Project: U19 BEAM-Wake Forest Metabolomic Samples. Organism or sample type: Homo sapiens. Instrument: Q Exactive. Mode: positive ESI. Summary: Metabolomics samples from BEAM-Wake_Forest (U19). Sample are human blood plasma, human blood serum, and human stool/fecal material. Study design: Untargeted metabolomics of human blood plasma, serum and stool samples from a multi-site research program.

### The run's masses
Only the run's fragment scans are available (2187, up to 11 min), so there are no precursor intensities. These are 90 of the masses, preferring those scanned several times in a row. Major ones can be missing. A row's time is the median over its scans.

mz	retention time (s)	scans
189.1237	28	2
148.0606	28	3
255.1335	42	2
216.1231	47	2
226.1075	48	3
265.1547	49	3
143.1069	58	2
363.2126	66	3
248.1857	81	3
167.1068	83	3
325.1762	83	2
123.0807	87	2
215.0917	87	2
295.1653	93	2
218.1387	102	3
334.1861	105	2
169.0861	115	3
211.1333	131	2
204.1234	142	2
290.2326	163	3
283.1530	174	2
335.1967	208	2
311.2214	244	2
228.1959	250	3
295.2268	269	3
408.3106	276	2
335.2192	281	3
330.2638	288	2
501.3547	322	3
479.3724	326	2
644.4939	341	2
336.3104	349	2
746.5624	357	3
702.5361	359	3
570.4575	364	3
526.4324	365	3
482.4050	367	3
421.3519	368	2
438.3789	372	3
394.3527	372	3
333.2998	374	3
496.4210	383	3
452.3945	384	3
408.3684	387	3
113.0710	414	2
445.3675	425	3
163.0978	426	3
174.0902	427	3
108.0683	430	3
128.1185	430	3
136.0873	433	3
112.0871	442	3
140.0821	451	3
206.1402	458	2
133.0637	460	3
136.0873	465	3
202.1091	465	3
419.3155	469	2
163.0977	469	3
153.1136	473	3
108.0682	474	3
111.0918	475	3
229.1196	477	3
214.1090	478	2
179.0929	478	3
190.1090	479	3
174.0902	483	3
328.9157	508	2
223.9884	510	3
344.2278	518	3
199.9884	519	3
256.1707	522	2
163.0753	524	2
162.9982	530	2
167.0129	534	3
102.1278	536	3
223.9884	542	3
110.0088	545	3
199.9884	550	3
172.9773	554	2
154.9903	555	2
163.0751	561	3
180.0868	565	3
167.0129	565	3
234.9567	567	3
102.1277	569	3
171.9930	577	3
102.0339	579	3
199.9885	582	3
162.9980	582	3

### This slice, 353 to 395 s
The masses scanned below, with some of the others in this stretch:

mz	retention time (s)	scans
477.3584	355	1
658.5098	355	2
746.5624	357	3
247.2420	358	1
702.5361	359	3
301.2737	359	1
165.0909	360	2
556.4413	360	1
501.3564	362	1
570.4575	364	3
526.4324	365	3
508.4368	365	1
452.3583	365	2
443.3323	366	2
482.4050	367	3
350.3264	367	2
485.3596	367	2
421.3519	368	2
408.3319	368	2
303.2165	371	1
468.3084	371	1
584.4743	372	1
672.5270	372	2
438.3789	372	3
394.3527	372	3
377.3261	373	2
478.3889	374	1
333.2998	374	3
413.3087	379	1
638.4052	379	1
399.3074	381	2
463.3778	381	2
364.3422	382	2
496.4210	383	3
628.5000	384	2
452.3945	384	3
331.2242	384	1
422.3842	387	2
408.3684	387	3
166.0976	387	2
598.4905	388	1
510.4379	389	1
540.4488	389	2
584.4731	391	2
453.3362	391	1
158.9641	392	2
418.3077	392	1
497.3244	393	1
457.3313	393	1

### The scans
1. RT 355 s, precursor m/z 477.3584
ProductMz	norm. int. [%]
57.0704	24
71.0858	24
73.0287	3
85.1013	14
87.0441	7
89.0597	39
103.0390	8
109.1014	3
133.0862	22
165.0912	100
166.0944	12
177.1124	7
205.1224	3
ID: By mass alone: 165.0912 C10H13O2+, 133.0862 C6H13O3+, 103.0390 C4H7O3+, 89.0597 C4H9O2+, 87.0441 C4H7O2+, 85.1013 C6H13+, 71.0858 C5H11+, 57.0704 C4H9+. Often a marker: 133.0862 (polyethylene glycol unit), 89.0597 (polyethylene glycol unit); isomers are possible. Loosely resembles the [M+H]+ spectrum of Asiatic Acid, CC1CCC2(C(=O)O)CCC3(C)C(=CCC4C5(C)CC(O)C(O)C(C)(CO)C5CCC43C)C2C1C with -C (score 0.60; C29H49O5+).

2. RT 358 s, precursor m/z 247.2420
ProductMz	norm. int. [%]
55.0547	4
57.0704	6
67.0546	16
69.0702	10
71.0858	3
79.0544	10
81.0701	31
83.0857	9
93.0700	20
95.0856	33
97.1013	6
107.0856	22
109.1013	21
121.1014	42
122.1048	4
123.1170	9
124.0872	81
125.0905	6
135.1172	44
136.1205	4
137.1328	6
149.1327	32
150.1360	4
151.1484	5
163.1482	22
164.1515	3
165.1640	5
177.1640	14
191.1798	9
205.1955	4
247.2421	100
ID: The ion is C18H31+. Confidence 1.00.
Fragment ions: 55.0547 C4H7+; 57.0704 C4H9+; 67.0546 C5H7+; 69.0702 C5H9+; 79.0544 C6H7+; 81.0701 C6H9+; 83.0857 C6H11+; 93.0700 C7H9+; 95.0856 C7H11+; 97.1013 C7H13+; 107.0856 C8H11+; 109.1013 C8H13+; 121.1014 C9H13+; 123.1170 C9H15+; 135.1172 C10H15+; 137.1328 C10H17+; 149.1327 C11H17+ loss of C7H14; 151.1484 C11H19+ loss of C7H12; 163.1482 C12H19+ loss of C6H12; 165.1640 C12H21+ loss of C6H10; 177.1640 C13H21+ loss of C5H10; 191.1798 C14H23+ loss of C4H8; 205.1955 C15H25+ loss of C3H6; 247.2421 precursor

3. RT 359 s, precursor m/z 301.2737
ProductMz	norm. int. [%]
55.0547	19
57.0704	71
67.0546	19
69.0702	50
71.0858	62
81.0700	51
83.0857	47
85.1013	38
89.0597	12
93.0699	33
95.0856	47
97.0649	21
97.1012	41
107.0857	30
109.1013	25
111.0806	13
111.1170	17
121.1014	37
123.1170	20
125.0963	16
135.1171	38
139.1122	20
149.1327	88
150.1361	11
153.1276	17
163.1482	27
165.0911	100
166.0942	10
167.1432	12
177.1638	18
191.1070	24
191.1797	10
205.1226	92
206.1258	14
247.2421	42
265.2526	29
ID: Ion C18H37O3+, likely [M+H]+ of C18H36O3; structure open. Confidence 0.98.
Fragment ions: 55.0547 C4H7+; 57.0704 C4H9+; 67.0546 C5H7+; 69.0702 C5H9+; 71.0858 C5H11+; 81.0700 C6H9+; 83.0857 C6H11+; 85.1013 C6H13+; 93.0699 C7H9+; 95.0856 C7H11+; 97.0649 C6H9O+; 97.1012 C7H13+; 107.0857 C8H11+; 109.1013 C8H13+; 111.0806 C7H11O+; 111.1170 C8H15+; 121.1014 C9H13+; 123.1170 C9H15+; 125.0963 C8H13O+; 135.1171 C10H15+; 139.1122 C9H15O+; 149.1327 C11H17+; 153.1276 C10H17O+; 163.1482 C12H19+; 247.2421 C18H31+ loss of 3 H2O; 265.2526 C18H33O+ loss of 2 H2O

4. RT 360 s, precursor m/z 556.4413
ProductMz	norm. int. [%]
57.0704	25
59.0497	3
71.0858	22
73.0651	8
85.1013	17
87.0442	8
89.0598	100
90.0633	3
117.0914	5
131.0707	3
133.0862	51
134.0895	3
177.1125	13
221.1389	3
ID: Likely Octaethylene glycol monododecyl ether, CCCCCCCCCCCCOCCOCCOCCOCCOCCOCCOCCOCCO or a close isomer (C28H58O9, [M+NH4]+). Confidence 0.74. Likely class: Organooxygen compounds.
Fragment ions: 57.0704 C4H9+; 71.0858 C5H11+; 73.0651 C4H9O+; 85.1013 C6H13+; 87.0442 C4H7O2+; 89.0598 C4H9O2+; 117.0914 C6H13O2+; 133.0862 C6H13O3+; 177.1125 C8H17O4+

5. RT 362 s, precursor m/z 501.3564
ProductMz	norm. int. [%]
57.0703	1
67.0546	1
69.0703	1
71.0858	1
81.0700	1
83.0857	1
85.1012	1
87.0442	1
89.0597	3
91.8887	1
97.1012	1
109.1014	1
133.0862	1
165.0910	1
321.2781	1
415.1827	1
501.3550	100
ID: By mass alone: 133.0862 C6H13O3+, 109.1014 C8H13+, 97.1012 C7H13+, 89.0597 C4H9O2+, 87.0442 C4H7O2+, 85.1012 C6H13+, 83.0857 C6H11+, 81.0700 C6H9+, 71.0858 C5H11+, 69.0703 C5H9+, 67.0546 C5H7+, 57.0703 C4H9+. Often a marker: 133.0862 (polyethylene glycol unit), 89.0597 (polyethylene glycol unit); isomers are possible.

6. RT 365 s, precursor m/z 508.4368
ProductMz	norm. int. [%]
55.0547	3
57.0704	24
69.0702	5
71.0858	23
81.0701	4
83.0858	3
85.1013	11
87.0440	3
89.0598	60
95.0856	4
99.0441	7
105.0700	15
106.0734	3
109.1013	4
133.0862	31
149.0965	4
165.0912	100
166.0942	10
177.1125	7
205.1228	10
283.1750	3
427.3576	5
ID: Tentative composition C31H58NO4+. Confidence 0.51.
Fragment ions: 57.0704 C4H9+; 69.0702 C5H9+; 71.0858 C5H11+; 81.0701 C6H9+; 85.1013 C6H13+; 99.0441 C5H7O2+; 105.0700 C8H9+; 165.0912 C10H13O2+; 205.1228 C13H17O2+; 427.3576 C29H47O2+

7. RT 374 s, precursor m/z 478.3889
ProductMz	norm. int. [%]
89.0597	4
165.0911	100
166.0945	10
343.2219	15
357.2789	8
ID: Tentatively 13'-carboxy-alpha-tocopherol, Cc1c(C)c2c(c(C)c1O)CCC(C)(CCCC(C)CCCC(C)CCCC(C)C(=O)O)O2 or a related isomer (C29H48O4, [M+NH4]+). Confidence 0.52.
Fragment ions: 165.0911 C10H13O2+

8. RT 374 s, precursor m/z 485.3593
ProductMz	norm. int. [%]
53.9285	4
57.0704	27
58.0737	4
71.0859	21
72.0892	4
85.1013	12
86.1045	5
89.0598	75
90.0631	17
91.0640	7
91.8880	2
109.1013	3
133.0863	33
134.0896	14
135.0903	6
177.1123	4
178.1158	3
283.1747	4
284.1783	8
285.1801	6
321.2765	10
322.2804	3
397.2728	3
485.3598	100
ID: Ion C29H50NaO4+, likely [M+Na]+ of C29H50O4; structure open. Confidence 0.84. Likely class: Prenol lipids. Another ion of the same compound would help confirm this.
Fragment ions: 57.0704 C4H9+; 71.0859 C5H11+; 85.1013 C6H13+; 321.2765 C19H38NaO2+; 485.3598 precursor

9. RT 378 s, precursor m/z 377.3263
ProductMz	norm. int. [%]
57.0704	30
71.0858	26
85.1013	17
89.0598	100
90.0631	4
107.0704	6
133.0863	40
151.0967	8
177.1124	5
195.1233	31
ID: Tentatively 2-[2-[2-(2-tridecoxyethoxy)ethoxy]ethoxy]ethanol, CCCCCCCCCCCCCOCCOCCOCCOCCO or a related isomer (C21H44O5, [M+H]+). Confidence 0.58. Likely class: Organooxygen compounds.
Fragment ions: 57.0704 C4H9+; 71.0858 C5H11+; 85.1013 C6H13+; 107.0704 C4H11O3+; 151.0967 C6H15O4+; 195.1233 C8H19O5+

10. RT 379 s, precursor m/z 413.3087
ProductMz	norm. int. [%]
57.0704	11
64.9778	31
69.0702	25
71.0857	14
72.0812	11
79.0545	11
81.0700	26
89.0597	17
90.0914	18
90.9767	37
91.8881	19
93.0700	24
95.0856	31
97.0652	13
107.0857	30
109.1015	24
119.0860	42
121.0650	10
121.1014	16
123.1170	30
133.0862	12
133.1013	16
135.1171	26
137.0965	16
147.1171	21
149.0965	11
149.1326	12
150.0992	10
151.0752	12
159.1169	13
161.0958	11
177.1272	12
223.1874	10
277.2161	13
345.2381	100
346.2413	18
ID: By mass alone: 161.0958 C11H13O+, 159.1169 C12H15+, 149.1326 C11H17+, 149.0965 C10H13O+, 147.1171 C11H15+, 137.0965 C9H13O+, 135.1171 C10H15+, 133.1013 C10H13+, 133.0862 C6H13O3+, 123.1170 C9H15+, 121.1014 C9H13+, 121.0650 C8H9O+, 119.0860 C9H11+, 109.1015 C8H13+, 107.0857 C8H11+, 97.0652 C6H9O+, 95.0856 C7H11+, 93.0700 C7H9+, 90.0914 C4H12NO+, 89.0597 C4H9O2+, 81.0700 C6H9+, 79.0545 C6H7+, 72.0812 C4H10N+, 71.0857 C5H11+, 69.0702 C5H9+, 57.0704 C4H9+. Often a marker: 89.0597 (polyethylene glycol unit); isomers are possible.

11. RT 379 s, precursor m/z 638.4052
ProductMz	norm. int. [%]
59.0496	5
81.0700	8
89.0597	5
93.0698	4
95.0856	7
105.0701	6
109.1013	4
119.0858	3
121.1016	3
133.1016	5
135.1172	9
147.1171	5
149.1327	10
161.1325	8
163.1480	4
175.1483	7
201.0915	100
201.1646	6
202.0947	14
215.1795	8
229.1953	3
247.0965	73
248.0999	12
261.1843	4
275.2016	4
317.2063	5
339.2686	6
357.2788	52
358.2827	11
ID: By mass alone: 161.1325 C12H17+, 149.1327 C11H17+, 147.1171 C11H15+, 135.1172 C10H15+, 133.1016 C10H13+, 105.0701 C8H9+, 95.0856 C7H11+, 89.0597 C4H9O2+, 81.0700 C6H9+.

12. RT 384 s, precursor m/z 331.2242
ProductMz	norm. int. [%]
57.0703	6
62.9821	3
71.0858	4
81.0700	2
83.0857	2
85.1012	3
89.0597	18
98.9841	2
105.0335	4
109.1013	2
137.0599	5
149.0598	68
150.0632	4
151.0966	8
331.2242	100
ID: Tentatively the lipid FA 18:3;O methyl ester (C19H32O3, [M+Na]+). Another ion of the same compound would help confirm this. Confidence 0.69.
Fragment ions: 57.0703 C4H9+; 71.0858 C5H11+; 105.0335 C7H5O+; 137.0599 C8H9O2+; 149.0598 C9H9O2+; 331.2242 precursor

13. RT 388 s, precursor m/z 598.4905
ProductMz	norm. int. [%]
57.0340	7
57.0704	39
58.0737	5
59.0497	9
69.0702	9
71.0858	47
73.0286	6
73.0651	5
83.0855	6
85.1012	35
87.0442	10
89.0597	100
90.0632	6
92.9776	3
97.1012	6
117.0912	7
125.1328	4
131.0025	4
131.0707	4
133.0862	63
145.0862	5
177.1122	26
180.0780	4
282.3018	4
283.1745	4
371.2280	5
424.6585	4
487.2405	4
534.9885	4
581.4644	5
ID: Tentatively CCCCCCCCCCCCCCCOCCOCCOCCOCCOCCOCCOCCOCCO or a related isomer (C31H64O9, [M+NH4]+). Confidence 0.63. Likely class: Organooxygen compounds.
Fragment ions: 57.0340 C3H5O+; 57.0704 C4H9+; 59.0497 C3H7O+; 69.0702 C5H9+; 71.0858 C5H11+; 73.0286 C3H5O2+; 73.0651 C4H9O+; 83.0855 C6H11+; 85.1012 C6H13+; 87.0442 C4H7O2+; 97.1012 C7H13+; 117.0912 C6H13O2+; 131.0707 C6H11O3+; 145.0862 C7H13O3+; 283.1745 C12H27O7+; 371.2280 C16H35O9+; 581.4644 C31H65O9+ loss of NH3

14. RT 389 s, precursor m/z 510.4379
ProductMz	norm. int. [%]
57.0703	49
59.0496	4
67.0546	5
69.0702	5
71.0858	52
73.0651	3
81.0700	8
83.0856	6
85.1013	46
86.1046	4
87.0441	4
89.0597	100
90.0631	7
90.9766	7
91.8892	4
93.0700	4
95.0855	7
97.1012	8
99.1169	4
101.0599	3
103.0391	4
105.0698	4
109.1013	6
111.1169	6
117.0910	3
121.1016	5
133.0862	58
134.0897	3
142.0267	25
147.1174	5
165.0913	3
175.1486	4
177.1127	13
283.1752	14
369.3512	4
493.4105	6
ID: Tentatively CCCCCCCCCCCCCCCOCCOCCOCCOCCOCCOCCO or a related isomer (C27H56O7, [M+NH4]+). Confidence 0.52. Likely class: Organooxygen compounds. This scan alone may not settle the call.
Fragment ions: 57.0703 C4H9+; 67.0546 C5H7+; 69.0702 C5H9+; 71.0858 C5H11+; 81.0700 C6H9+; 83.0856 C6H11+; 85.1013 C6H13+; 95.0855 C7H11+; 97.1012 C7H13+; 99.1169 C7H15+; 103.0391 C4H7O3+; 109.1013 C8H13+; 111.1169 C8H15+; 121.1016 C9H13+; 147.1174 C11H15+; 283.1752 C12H27O7+; 493.4105 C27H57O7+ loss of NH3
Chance of each structure for C27H56O7 [M+NH4]+: CCCCCCCCCCCCCCCOCCOCCOCCOCCOCCOCCO 32%; CCCCCCCCCCCCOCCOCCOCCOCCOCCOCCOC(C)C 5%; something else 63%

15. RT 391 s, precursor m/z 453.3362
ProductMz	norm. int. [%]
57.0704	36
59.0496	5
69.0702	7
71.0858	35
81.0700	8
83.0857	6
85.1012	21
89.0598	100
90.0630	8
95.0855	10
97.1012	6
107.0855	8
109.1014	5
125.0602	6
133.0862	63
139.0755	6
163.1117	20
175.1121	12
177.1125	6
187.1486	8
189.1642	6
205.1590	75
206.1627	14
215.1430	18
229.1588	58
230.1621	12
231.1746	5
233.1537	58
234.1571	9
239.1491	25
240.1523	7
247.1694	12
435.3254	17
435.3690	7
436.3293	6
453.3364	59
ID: Mass differences fit H2O to 435.3254. By mass alone: 163.1117 C11H15O+, 139.0755 C8H11O2+, 133.0862 C6H13O3+, 125.0602 C7H9O2+, 109.1014 C8H13+, 107.0855 C8H11+, 97.1012 C7H13+, 95.0855 C7H11+, 89.0598 C4H9O2+, 85.1012 C6H13+, 83.0857 C6H11+, 81.0700 C6H9+, 71.0858 C5H11+, 69.0702 C5H9+, 59.0496 C3H7O+, 57.0704 C4H9+. Often a marker: 133.0862 (polyethylene glycol unit), 89.0598 (polyethylene glycol unit); isomers are possible.

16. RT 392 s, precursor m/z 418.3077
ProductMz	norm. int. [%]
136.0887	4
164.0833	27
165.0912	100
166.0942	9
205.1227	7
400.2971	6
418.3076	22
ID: By mass alone: 165.0912 C10H13O2+. Tentative formulas, best first: C22H45NO4P+, score 0.54; C24H40N3O3+, score 0.31. The first would be C22H44NO4P as [M+H]+.

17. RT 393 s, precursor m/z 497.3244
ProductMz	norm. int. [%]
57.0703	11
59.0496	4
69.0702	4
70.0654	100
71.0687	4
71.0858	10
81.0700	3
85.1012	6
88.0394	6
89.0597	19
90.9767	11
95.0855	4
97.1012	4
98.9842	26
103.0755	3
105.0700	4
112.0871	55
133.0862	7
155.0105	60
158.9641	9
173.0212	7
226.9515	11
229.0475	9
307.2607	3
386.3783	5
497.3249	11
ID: By mass alone: 133.0862 C6H13O3+, 112.0871 C5H10N3+, 89.0597 C4H9O2+, 88.0394 C3H6NO2+, 85.1012 C6H13+, 71.0858 C5H11+, 70.0654 C4H8N+, 57.0703 C4H9+. Often a marker: 89.0597 (polyethylene glycol unit), 70.0654 (proline immonium); isomers are possible.

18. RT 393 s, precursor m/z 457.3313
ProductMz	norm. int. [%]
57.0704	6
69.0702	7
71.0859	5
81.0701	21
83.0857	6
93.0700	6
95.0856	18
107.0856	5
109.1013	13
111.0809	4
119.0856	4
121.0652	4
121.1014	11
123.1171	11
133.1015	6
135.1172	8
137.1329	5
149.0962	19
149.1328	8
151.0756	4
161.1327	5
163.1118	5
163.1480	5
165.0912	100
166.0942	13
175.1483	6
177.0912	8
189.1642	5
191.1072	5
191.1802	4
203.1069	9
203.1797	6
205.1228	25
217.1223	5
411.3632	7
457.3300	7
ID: Tentatively CC(=CCCC(C)=CCCC1(C)CCc2c(C)c(O)c(C)c(C)c2O1)CCC=C(CO)CO or a related isomer (C29H44O4, [M+H]+). Confidence 0.50. Likely class: Prenol lipids.
Fragment ions: 57.0704 C4H9+; 69.0702 C5H9+; 71.0859 C5H11+; 81.0701 C6H9+; 83.0857 C6H11+; 93.0700 C7H9+; 95.0856 C7H11+; 107.0856 C8H11+; 109.1013 C8H13+; 111.0809 C7H11O+; 119.0856 C9H11+; 121.0652 C8H9O+; 121.1014 C9H13+; 123.1171 C9H15+; 133.1015 C10H13+; 135.1172 C10H15+; 137.1329 C10H17+; 149.0962 C10H13O+; 149.1328 C11H17+; 161.1327 C12H17+; 163.1118 C11H15O+; 163.1480 C12H19+; 165.0912 C10H13O2+; 175.1483 C13H19+; 177.0912 C11H13O2+; 189.1642 C14H21+; 191.1072 C12H15O2+; 203.1069 C13H15O2+; 203.1797 C15H23+; 205.1228 C13H17O2+; 217.1223 C14H17O2+; 457.3300 precursor
Chance of each structure for C29H44O4 [M+H]+: CC(=CCCC(C)=CCCC1(C)CCc2c(C)c(O)c(C)c(C)c2O1)CCC=C(CO)CO 15%; CC(=CCCC1(C)CCc2c(C)c(O)c(C)c(C)c2O1)CCC=C(C)CCCC(C)C(=O)O (in silico) 5%; something else 80%

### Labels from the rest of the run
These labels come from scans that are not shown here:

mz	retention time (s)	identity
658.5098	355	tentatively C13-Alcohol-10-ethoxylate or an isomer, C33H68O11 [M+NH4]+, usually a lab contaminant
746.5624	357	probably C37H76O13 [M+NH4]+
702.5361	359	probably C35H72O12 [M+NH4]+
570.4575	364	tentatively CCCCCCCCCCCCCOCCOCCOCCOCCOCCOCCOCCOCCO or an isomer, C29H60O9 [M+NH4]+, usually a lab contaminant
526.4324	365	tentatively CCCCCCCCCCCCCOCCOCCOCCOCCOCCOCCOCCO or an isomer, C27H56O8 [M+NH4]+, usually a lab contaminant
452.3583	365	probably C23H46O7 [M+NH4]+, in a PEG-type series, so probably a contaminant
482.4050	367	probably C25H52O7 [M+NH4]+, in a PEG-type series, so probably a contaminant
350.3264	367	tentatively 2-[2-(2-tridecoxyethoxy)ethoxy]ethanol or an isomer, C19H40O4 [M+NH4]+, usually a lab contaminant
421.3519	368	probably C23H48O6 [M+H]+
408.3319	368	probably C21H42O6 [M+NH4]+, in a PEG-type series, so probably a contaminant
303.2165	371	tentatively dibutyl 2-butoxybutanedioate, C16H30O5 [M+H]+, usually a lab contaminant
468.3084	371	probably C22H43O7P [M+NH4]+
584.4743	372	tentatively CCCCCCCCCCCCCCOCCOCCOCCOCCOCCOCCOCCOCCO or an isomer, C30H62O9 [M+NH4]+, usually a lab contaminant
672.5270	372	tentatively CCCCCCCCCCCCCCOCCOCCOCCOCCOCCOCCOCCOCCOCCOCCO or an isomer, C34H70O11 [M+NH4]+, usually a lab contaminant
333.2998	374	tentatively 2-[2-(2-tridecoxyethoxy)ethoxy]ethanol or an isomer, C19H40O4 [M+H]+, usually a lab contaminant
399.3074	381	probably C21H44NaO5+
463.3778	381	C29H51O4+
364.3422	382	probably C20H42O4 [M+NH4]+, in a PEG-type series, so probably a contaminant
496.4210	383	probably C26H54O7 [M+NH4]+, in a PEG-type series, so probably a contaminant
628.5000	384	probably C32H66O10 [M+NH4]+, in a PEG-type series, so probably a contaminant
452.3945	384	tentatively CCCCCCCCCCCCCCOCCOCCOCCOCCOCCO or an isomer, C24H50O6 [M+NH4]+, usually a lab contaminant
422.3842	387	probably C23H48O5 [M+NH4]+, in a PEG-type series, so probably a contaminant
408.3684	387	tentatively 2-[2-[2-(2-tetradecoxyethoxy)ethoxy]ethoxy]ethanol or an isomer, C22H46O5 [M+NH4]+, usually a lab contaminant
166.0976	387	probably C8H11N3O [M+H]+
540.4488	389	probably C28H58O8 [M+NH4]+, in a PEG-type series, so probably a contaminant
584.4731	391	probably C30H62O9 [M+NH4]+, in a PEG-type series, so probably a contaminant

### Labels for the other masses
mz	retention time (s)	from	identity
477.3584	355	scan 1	not assigned
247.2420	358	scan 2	C18H31+
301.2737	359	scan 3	probably C18H36O3 [M+H]+
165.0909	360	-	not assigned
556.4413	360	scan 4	likely Octaethylene glycol monododecyl ether or an isomer, C28H58O9 [M+NH4]+, usually a lab contaminant
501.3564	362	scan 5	not assigned
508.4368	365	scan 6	tentatively C31H58NO4+
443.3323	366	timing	probably [M+Na]+ of the molecule that gives 421.3519 (C23H48O6)
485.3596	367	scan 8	probably C29H50O4 [M+Na]+
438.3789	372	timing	probably [M+NH4]+ of the molecule that gives 421.3519 (C23H48O6)
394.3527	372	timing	probably [M+NH4]+ of the molecule that gives 377.3261 (C21H44O5), usually a lab contaminant
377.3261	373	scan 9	tentatively 2-[2-[2-(2-tridecoxyethoxy)ethoxy]ethoxy]ethanol or an isomer, C21H44O5 [M+H]+, usually a lab contaminant
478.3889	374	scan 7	tentatively 13'-carboxy-alpha-tocopherol or an isomer, C29H48O4 [M+NH4]+
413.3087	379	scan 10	not assigned
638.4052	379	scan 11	not assigned
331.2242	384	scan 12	tentatively FA 18:3;O methyl ester, C19H32O3 [M+Na]+
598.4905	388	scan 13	tentatively CCCCCCCCCCCCCCCOCCOCCOCCOCCOCCOCCOCCOCCO or an isomer, C31H64O9 [M+NH4]+, usually a lab contaminant
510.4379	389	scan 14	tentatively CCCCCCCCCCCCCCCOCCOCCOCCOCCOCCOCCO or an isomer, C27H56O7 [M+NH4]+, usually a lab contaminant
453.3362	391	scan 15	not assigned
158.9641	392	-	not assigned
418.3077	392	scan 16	not assigned
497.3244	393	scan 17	not assigned
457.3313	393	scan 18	tentatively CC(=CCCC(C)=CCCC1(C)CCc2c(C)c(O)c(C)c(C)c2O1)CCC=C(CO)CO or an isomer, C29H44O4 [M+H]+

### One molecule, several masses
- At 368 s, 3 masses probably come from one molecule, C23H48O6: 421.3519 [M+H]+, 443.3323 [M+Na]+ and 438.3789 [M+NH4]+.
- At 373 s, 2 masses probably come from one molecule, tentatively 2-[2-[2-(2-tridecoxyethoxy)ethoxy]ethoxy]ethanol or an isomer (C21H44O5), usually a lab contaminant: 377.3261 [M+H]+ and 394.3527 [M+NH4]+.